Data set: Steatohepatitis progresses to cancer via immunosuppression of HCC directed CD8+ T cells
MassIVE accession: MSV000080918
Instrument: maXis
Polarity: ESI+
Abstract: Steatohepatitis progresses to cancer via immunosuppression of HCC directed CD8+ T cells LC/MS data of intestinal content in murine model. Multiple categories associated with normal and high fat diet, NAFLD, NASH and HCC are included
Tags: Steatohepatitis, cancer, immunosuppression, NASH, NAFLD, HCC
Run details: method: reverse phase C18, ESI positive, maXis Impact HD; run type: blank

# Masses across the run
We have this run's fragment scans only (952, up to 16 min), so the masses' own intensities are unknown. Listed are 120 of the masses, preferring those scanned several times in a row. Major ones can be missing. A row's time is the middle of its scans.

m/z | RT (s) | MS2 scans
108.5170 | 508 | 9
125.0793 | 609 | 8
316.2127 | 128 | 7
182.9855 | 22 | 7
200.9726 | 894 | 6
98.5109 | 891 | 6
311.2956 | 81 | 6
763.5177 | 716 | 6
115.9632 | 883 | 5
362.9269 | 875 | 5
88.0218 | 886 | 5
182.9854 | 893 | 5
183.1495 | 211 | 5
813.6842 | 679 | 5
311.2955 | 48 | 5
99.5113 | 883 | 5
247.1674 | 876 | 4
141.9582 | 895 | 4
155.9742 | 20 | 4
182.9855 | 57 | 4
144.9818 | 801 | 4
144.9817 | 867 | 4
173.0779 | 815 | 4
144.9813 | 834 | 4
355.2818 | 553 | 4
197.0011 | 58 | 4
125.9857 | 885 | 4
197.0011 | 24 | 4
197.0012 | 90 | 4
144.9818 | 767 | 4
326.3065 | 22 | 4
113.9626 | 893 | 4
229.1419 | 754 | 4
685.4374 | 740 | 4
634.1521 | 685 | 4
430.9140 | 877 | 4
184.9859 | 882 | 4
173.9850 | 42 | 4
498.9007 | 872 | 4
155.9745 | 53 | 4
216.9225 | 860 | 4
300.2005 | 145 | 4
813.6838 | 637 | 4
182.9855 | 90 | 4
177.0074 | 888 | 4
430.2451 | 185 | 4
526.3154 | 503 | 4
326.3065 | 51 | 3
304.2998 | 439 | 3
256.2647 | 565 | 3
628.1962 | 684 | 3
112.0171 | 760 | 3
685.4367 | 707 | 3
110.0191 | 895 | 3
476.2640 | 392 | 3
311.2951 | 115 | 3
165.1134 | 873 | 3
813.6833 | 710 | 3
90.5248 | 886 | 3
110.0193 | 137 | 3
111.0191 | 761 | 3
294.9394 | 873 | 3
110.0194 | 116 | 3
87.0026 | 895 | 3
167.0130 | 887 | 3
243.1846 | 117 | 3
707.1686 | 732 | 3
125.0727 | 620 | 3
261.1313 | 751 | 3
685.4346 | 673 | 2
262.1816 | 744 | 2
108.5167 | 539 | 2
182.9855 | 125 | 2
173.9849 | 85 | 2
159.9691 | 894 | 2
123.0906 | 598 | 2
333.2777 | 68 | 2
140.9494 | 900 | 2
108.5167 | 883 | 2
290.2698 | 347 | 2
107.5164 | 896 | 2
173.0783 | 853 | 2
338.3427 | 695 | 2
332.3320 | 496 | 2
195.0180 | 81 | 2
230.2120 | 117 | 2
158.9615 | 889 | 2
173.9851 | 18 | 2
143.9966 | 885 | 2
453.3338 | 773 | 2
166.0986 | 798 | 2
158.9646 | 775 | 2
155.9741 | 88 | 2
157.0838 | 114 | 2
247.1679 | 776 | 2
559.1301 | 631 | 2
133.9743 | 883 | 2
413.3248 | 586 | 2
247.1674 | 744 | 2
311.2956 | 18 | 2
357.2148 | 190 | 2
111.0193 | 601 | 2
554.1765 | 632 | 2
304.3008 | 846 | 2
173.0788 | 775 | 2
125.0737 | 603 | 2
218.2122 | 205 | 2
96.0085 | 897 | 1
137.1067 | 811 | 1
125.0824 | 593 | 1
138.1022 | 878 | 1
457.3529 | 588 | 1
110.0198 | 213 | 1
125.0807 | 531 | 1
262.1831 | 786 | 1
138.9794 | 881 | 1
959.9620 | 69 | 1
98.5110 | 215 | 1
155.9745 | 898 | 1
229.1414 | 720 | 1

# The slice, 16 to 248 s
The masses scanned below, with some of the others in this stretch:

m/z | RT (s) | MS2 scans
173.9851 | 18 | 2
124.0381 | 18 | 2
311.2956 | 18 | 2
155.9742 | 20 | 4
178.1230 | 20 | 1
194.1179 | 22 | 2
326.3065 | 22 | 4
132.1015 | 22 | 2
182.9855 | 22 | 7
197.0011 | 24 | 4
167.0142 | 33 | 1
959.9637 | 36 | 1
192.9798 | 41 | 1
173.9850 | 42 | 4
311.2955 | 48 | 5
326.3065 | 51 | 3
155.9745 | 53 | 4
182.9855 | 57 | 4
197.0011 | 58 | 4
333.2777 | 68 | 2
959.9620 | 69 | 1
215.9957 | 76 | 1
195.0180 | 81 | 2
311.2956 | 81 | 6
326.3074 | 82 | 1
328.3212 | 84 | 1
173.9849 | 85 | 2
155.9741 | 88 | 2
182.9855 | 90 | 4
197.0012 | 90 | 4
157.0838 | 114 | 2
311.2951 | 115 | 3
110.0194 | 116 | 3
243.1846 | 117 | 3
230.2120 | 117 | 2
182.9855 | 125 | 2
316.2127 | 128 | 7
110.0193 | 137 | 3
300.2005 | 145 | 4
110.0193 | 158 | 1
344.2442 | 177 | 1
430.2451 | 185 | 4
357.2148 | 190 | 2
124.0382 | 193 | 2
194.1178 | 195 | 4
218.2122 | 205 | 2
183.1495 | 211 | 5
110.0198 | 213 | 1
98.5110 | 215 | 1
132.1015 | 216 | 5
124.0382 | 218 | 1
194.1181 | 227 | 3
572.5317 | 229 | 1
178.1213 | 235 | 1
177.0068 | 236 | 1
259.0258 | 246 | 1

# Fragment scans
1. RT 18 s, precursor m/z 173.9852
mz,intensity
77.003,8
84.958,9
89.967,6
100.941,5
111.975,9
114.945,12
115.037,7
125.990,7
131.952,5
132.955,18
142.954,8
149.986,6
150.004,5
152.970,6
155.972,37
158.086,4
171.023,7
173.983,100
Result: Reads as inorganic or metal-containing ion. A better scan would help confirm this.

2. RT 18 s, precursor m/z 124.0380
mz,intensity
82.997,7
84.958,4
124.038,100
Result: The ion is C6H6NO2+. A better scan would help confirm this.

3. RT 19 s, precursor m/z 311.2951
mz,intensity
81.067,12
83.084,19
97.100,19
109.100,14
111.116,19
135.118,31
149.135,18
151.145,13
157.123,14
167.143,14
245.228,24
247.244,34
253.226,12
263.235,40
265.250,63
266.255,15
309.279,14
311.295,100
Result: Likely the lipid FA 18:1 ethyl ester (C20H38O2, [M+H]+).
Fragment ions: 97.100 C7H13+; 109.100 C8H13+; 111.116 C8H15+; 135.118 C10H15+; 157.123 C9H17O2+; 167.143 C11H19O+; 245.228 C18H29+; 247.244 C18H31+; 263.235 C18H31O+; 265.250 C18H33O+ loss of C2H6O; 311.295 C20H39O2+ (precursor)

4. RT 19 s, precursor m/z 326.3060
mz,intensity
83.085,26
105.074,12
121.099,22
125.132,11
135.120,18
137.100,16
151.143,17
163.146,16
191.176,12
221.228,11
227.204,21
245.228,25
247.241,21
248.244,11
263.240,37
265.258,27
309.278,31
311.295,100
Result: The ion is C20H40NO2+.

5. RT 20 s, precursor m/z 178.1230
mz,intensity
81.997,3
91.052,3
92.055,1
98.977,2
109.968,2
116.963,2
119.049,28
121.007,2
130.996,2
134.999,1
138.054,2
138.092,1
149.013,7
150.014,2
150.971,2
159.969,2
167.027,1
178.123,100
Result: Best ion formula, uncertain: C11H16NO+.
Fragment ions: 119.049 C8H7O+ loss of C3H9N; 138.092 C8H12NO+ loss of C3H4; 178.123 C11H16NO+ (precursor)

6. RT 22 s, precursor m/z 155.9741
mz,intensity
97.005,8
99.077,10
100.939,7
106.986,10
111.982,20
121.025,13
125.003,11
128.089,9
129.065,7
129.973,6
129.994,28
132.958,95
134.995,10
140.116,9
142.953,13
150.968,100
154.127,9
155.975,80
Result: Reads as inorganic or metal-containing ion.

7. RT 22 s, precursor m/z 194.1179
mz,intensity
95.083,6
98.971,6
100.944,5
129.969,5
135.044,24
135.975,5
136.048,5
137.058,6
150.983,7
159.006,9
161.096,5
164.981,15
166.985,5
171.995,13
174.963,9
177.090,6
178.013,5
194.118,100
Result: Best ion formula, uncertain: C11H16NO2+.

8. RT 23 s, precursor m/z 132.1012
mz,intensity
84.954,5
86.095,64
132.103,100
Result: Ion C6H14NO2+, likely [M+H]+ of C6H13NO2; structure open. Likely class: Carboxylic acids and derivatives. A better scan would help confirm this.
Fragment ions: 86.095 C5H12N+ loss of CH2O2; 132.103 C6H14NO2+ (precursor)
Chance of each structure for C6H13NO2 [M+H]+: Isoleucine, CCC(C)C(N)C(=O)O: 0.27; Leucine, CC(C)CC(N)C(=O)O: 0.04; none of these: 0.69

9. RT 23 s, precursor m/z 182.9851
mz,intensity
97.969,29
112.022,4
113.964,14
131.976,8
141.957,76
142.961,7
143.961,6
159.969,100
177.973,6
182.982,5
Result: Reads as inorganic or metal-containing ion.

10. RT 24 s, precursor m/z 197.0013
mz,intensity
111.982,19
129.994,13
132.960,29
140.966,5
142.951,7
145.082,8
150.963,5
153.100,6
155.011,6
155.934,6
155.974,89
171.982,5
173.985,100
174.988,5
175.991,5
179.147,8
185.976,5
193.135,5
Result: Reads as inorganic or metal-containing ion.

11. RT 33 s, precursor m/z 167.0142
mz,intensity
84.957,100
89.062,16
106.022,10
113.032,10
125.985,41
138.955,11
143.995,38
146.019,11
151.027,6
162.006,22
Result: Likely manganese adduct ion: MnC6H10NO+.

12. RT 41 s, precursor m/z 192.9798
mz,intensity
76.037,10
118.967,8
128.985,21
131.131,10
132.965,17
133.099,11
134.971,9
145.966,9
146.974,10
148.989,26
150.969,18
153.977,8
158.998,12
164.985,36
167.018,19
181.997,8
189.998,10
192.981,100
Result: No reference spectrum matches. Formula: undetermined. Losses from the precursor: CO to 164.985, C2H2O to 150.969, CO2 to 148.989, CH2O2 to 146.974.

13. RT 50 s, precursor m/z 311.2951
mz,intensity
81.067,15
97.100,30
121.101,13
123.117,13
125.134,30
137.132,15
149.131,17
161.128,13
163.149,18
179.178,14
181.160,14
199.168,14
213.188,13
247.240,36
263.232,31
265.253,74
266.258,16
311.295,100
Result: Likely the lipid FA 18:1 ethyl ester (C20H38O2, [M+H]+).
Fragment ions: 97.100 C7H13+; 121.101 C9H13+; 123.117 C9H15+; 137.132 C10H17+; 149.131 C11H17+; 163.149 C12H19+; 179.178 C13H23+; 181.160 C12H21O+; 199.168 C12H23O2+; 247.240 C18H31+; 265.253 C18H33O+ loss of C2H6O; 311.295 C20H39O2+ (precursor)

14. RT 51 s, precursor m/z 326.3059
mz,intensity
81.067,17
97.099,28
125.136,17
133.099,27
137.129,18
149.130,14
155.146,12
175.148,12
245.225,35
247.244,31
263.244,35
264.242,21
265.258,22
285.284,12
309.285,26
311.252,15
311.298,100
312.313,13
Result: Best ion formula, uncertain: C20H40NO2+. Some main peaks are unassigned, so the spectrum may be mixed.

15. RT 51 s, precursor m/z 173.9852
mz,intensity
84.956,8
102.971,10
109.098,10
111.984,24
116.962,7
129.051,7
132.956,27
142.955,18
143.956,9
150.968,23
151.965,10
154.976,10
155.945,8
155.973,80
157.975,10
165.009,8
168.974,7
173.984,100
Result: Reads as inorganic or metal-containing ion.

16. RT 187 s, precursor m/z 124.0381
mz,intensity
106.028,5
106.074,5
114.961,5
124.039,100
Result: Best ion formula, uncertain: C6H6NO2+. A better scan would help confirm this.

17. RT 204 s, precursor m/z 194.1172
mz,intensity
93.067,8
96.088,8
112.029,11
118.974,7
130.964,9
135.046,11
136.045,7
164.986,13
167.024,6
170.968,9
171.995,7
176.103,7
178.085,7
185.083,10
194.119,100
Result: The ion is C11H16NO2+. A better scan would help confirm this.

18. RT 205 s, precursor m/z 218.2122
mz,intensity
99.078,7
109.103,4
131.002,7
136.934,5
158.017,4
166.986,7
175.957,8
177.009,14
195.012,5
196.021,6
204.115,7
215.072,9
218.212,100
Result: The ion is C12H28NO2+. A better scan would help confirm this.

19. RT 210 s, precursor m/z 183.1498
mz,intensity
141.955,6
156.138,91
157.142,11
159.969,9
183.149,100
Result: Ion C10H19N2O+, likely [M+H]+ of C10H18N2O; structure open. A better scan would help confirm this.
Fragment ions: 156.138 C9H18NO+ loss of HCN; 183.149 C10H19N2O+ (precursor)

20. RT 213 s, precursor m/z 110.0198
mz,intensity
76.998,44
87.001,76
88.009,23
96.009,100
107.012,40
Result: Reads as inorganic or metal-containing ion. A better scan would help confirm this.

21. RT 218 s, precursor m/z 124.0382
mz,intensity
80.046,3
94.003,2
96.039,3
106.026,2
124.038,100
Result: The ion is C6H6NO2+. A better scan would help confirm this.

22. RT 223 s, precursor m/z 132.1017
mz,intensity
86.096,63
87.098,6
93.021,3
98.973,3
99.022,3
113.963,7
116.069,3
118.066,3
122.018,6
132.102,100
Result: Ion C6H14NO2+, likely [M+H]+ of C6H13NO2; structure open. A better scan would help confirm this.
Fragment ions: 86.096 C5H12N+ loss of CH2O2; 132.102 C6H14NO2+ (precursor)
Chance of each structure for C6H13NO2 [M+H]+: Leucine, CC(C)CC(N)C(=O)O: 0.27; none of these: 0.73

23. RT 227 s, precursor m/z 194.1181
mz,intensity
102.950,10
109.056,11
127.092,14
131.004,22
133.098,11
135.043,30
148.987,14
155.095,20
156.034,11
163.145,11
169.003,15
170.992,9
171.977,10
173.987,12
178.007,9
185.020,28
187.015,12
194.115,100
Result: Best ion formula, uncertain: C11H16NO2+. A better scan would help confirm this.

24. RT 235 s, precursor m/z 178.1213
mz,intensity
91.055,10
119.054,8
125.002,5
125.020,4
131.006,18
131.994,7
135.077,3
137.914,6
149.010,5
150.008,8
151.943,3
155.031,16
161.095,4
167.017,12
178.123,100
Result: The ion is C11H16NO+. A better scan would help confirm this.

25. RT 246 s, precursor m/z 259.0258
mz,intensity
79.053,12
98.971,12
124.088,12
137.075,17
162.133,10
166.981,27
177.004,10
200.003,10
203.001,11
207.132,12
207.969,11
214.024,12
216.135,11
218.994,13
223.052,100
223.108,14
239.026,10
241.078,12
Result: Likely iron adduct ion: FeC9H15O5+. A better scan would help confirm this.

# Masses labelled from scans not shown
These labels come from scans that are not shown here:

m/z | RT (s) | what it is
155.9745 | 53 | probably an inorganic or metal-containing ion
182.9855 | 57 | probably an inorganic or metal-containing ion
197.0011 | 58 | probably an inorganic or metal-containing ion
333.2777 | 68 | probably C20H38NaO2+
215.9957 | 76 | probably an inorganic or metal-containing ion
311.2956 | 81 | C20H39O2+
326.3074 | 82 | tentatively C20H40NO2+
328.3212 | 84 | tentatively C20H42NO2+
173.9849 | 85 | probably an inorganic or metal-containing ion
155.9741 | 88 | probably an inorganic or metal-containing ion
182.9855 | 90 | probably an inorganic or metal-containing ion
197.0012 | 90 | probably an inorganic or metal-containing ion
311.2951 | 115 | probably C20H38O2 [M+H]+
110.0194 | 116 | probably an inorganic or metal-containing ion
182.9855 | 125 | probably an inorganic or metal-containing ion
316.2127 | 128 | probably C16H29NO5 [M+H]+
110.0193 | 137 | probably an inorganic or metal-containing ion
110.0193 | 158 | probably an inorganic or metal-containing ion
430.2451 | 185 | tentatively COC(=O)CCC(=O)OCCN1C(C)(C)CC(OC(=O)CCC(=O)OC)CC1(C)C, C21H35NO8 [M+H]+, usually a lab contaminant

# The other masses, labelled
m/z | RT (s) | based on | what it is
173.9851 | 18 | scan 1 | probably an inorganic or metal-containing ion
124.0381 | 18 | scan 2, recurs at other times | probably C6H6NO2+ (perhaps background, or a peak's tail)
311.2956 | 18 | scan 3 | likely FA 18:1 ethyl ester, C20H38O2 [M+H]+
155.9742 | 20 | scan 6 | probably an inorganic or metal-containing ion
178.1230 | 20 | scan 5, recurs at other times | tentatively C11H16NO+ (perhaps background, or a peak's tail)
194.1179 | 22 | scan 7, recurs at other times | tentatively C11H16NO2+ (perhaps background, or a peak's tail)
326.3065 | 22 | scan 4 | probably C20H40NO2+
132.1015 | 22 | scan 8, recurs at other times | probably C6H13NO2 [M+H]+ (perhaps background, or a peak's tail)
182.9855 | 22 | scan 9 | probably an inorganic or metal-containing ion
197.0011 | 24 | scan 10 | probably an inorganic or metal-containing ion
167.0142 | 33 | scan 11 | probably a manganese adduct ion
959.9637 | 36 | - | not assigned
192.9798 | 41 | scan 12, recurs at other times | not assigned (perhaps background, or a peak's tail)
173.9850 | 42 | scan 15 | probably an inorganic or metal-containing ion
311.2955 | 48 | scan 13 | likely FA 18:1 ethyl ester, C20H38O2 [M+H]+
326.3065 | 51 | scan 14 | tentatively C20H40NO2+ (the spectrum may be mixed)
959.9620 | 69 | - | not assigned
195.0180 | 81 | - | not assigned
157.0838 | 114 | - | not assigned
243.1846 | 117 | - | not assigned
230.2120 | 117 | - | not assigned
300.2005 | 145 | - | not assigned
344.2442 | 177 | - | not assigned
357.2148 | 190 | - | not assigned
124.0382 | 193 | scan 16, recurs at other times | tentatively C6H6NO2+ (perhaps background, or a peak's tail)
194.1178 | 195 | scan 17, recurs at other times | probably C11H16NO2+ (perhaps background, or a peak's tail)
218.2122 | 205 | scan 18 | probably C12H28NO2+
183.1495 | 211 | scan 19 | probably C10H18N2O [M+H]+
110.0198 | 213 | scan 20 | probably an inorganic or metal-containing ion
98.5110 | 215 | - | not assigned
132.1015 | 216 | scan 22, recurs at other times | probably C6H13NO2 [M+H]+ (perhaps background, or a peak's tail)
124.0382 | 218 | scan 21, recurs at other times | probably C6H6NO2+ (perhaps background, or a peak's tail)
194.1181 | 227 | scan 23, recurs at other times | tentatively C11H16NO2+ (perhaps background, or a peak's tail)
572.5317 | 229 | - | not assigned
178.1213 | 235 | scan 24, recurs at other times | probably C11H16NO+ (perhaps background, or a peak's tail)
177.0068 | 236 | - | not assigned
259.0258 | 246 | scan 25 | probably an iron adduct ion